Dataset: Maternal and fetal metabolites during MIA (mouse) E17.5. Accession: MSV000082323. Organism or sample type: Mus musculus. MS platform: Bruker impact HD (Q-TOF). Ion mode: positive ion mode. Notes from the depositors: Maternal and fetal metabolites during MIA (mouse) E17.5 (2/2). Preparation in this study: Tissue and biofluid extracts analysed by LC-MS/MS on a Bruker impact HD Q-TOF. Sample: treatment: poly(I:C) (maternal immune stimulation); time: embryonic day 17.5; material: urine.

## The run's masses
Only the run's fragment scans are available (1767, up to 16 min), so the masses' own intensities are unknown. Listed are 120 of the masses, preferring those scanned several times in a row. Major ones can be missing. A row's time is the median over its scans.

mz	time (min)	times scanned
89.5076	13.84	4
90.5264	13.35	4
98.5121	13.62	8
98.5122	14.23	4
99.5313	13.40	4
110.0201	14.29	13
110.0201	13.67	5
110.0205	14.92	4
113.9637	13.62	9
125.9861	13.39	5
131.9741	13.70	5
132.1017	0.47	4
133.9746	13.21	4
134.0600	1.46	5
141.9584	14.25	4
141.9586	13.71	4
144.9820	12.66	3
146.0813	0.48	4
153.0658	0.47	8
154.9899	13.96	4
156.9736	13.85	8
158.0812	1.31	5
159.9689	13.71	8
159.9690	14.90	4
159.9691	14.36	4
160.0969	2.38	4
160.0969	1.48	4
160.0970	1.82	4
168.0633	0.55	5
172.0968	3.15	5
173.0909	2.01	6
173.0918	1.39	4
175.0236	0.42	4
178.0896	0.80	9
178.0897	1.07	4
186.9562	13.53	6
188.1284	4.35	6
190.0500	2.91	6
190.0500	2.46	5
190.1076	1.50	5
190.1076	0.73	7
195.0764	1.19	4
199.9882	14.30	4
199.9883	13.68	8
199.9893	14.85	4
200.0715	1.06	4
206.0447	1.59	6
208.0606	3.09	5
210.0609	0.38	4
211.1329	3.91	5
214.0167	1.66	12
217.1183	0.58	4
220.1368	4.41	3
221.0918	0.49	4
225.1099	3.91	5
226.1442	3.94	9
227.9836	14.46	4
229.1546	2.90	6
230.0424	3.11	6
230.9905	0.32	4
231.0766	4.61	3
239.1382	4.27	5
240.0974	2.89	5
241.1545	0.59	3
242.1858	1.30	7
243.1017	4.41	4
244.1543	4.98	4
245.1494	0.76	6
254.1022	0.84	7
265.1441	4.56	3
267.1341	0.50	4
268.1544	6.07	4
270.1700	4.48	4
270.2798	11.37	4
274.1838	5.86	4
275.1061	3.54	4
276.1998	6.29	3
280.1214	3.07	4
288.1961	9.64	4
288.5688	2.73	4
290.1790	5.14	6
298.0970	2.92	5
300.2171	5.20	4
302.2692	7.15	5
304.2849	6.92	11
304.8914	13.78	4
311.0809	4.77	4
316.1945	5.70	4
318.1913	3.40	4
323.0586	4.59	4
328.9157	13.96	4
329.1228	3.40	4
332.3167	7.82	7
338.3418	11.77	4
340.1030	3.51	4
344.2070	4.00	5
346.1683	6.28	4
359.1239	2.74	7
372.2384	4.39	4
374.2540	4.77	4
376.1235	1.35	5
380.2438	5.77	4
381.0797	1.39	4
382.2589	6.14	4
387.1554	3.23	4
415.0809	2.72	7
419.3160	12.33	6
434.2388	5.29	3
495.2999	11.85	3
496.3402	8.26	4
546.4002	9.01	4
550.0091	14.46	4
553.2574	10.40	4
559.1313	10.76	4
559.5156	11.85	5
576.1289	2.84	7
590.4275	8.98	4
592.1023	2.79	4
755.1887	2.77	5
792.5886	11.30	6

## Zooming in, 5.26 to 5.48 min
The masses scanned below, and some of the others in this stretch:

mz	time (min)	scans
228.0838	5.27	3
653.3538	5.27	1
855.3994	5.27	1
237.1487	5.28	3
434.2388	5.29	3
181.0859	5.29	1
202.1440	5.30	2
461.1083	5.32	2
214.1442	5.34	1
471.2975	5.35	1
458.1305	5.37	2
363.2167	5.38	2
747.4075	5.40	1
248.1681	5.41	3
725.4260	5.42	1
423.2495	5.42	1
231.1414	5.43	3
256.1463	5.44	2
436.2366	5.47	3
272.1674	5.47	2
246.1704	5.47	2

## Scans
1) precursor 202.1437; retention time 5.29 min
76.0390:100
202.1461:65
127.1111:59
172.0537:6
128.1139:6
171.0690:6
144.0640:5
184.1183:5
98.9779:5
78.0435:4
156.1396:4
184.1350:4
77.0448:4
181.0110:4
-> Neutral losses: C2H5NO2 to 127.1111. Small ions: 76.0390 C2H6NO2+. Formula candidates: C10H20NO3+ 0.93. The first would be C10H19NO3 as [M+H]+. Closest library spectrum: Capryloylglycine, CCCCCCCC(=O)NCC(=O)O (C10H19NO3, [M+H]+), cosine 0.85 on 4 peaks; too weak to name it.

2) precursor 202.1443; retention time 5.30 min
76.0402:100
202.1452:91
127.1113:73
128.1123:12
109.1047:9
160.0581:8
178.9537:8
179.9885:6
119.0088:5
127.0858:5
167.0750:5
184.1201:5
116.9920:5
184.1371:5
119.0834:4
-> Neutral losses: C2H5NO2 to 127.1113. C10H20NO3+; most likely C10H19NO3 as [M+H]+. No structure assigned. This scan alone may not settle the call. Estimated probability 0.87.
Ranked candidates for C10H19NO3 [M+H]+: Capryloylglycine, CCCCCCCC(=O)NCC(=O)O, p=0.39 | not listed, p=0.61

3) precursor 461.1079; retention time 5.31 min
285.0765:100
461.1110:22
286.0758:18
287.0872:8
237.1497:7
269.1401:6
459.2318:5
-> The ion is C22H21O11+. Estimated probability 0.95.

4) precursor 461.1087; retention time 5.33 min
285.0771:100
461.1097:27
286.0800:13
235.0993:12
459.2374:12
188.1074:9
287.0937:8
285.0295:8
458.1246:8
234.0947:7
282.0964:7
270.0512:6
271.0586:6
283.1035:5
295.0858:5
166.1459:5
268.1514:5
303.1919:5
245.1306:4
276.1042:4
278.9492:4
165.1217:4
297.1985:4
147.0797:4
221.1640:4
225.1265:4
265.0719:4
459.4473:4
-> Neutral losses: C6H8O6 to 285.0771. C22H21O11+; most likely C22H20O11 as [M+H]+. No structure assigned. Estimated probability 0.82. Class: Flavonoids.

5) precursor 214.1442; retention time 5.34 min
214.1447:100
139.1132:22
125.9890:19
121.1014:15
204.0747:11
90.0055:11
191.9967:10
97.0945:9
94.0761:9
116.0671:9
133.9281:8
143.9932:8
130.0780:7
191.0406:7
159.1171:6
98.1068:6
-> Neutral losses: C2H5NO2 to 139.1132. Tentative composition C11H20NO3+.

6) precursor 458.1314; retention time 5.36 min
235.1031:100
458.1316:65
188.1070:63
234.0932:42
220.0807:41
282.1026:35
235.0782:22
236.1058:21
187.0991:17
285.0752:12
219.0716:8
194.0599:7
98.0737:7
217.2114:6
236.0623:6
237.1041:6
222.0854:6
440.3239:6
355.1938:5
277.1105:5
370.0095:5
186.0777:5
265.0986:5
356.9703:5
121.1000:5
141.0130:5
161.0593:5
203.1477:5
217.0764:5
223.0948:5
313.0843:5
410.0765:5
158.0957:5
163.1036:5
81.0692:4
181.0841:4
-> Unknown.

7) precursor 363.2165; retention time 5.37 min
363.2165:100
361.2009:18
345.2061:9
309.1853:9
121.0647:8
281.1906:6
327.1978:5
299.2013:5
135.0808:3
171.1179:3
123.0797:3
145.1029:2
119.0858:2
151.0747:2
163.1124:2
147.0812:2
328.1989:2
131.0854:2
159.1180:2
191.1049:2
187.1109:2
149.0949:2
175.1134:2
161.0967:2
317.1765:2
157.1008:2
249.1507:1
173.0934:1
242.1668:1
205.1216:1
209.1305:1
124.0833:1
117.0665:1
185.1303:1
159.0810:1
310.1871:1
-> Neutral losses: H2O to 345.2061, 3 H2O to 309.1853, CH2O2 + H2O to 299.2013. The ion is C21H31O5+. Estimated probability 1.00.

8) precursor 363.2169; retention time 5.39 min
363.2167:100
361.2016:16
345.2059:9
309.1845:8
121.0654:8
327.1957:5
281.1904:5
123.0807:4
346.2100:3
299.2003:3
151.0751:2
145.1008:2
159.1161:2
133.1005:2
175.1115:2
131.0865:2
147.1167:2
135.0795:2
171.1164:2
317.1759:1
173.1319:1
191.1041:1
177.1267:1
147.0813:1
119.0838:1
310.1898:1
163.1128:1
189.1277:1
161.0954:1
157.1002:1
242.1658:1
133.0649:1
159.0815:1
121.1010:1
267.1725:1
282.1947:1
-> Neutral losses: H2O to 345.2059, 2 H2O to 327.1957, 3 H2O to 309.1845, CH2O2 + H2O to 299.2003. The ion is C21H31O5+. Estimated probability 1.00.

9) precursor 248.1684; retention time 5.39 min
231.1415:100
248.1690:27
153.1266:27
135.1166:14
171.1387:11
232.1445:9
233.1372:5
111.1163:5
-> Tentative composition C12H26NO2S+. Estimated probability 0.80.

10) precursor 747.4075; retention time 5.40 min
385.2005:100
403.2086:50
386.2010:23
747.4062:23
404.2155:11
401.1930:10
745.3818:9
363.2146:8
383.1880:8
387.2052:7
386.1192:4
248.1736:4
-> The ion is C42H60NaO10+. Estimated probability 0.95.

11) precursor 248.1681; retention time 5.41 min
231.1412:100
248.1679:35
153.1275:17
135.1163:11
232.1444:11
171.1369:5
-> Tentative composition C12H26NO2S+. Estimated probability 0.80.

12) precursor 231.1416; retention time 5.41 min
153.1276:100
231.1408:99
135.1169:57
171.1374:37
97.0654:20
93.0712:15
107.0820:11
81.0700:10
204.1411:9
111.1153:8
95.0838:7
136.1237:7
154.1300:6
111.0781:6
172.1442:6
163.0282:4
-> The ion is C12H23O2S+. Estimated probability 0.99.

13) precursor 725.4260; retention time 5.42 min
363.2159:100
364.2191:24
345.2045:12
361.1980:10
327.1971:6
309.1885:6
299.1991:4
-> The ion is C42H61O10+. Estimated probability 1.00. Class: Steroids and steroid derivatives.

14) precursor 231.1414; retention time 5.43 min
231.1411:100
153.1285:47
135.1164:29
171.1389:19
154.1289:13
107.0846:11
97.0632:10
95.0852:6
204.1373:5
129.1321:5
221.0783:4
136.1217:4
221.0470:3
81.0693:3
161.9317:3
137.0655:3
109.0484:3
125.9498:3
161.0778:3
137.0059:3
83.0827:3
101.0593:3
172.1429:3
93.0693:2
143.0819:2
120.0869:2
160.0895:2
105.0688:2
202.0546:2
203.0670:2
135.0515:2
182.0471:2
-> C12H23O2S+; most likely C12H22O2S as [M+H]+. No structure assigned. Estimated probability 0.73.
Ranked candidates for C12H22O2S [M+H]+: CC1(O)CC2C(CC1SCCO)C2(C)C, p=0.13 | not listed, p=0.87

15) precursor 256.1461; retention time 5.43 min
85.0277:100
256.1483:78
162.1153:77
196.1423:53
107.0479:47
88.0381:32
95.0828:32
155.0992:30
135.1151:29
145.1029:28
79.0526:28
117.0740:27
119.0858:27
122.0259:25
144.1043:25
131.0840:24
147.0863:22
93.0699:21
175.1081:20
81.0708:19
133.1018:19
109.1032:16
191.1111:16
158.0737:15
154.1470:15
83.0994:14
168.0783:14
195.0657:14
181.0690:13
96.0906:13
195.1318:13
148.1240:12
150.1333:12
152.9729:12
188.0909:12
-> Small ions: 133.1018 C10H13+, 119.0858 C9H11+, 93.0699 C7H9+, 81.0708 C6H9+.

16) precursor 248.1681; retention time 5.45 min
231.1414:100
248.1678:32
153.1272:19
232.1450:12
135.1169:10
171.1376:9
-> Elutes with scan 14, and the two masses fit one molecule, C12H22O2S, as [M+H]+ there and [M+NH4]+ here. That would make the ion C12H26NO2S+.

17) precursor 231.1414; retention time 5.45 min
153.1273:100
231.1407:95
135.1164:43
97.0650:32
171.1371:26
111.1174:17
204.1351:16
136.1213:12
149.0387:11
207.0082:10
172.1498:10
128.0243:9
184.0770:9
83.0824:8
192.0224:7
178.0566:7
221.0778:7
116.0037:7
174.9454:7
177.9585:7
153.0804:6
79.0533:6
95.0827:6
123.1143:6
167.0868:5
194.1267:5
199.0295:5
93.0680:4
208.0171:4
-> C12H23O2S+; most likely C12H22O2S as [M+H]+. No structure assigned. Estimated probability 0.75.

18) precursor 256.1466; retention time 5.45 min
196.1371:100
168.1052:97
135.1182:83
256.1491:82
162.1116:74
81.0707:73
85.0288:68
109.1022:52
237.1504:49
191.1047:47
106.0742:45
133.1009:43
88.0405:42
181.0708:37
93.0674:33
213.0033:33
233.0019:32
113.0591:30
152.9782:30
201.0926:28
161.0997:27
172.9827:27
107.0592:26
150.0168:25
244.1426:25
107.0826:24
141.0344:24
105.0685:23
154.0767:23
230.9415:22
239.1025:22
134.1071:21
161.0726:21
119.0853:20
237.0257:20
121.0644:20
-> Small ions: 133.1009 C10H13+, 119.0853 C9H11+, 109.1022 C8H13+, 81.0707 C6H9+.

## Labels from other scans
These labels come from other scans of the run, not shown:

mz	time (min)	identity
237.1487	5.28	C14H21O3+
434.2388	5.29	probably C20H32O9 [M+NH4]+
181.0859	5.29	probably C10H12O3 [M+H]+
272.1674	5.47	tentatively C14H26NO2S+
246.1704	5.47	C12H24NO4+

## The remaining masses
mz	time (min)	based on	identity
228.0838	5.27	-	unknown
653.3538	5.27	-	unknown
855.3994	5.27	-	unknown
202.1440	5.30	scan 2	probably C10H19NO3 [M+H]+
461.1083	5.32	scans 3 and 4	probably C22H20O11 [M+H]+
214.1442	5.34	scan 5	tentatively C11H20NO3+
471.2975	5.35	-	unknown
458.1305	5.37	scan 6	unknown
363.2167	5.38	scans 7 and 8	C21H31O5+
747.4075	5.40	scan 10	C42H60NaO10+
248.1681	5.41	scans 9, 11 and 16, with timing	probably [M+NH4]+ of the molecule that gives 231.1414 (C12H22O2S)
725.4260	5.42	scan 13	C42H61O10+
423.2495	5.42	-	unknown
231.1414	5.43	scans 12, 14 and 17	probably C12H22O2S [M+H]+
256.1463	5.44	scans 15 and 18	unknown
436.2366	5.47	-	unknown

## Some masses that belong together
- At 5.43 min, 2 masses probably come from one molecule, C12H22O2S: 231.1414 [M+H]+ and 248.1681 [M+NH4]+.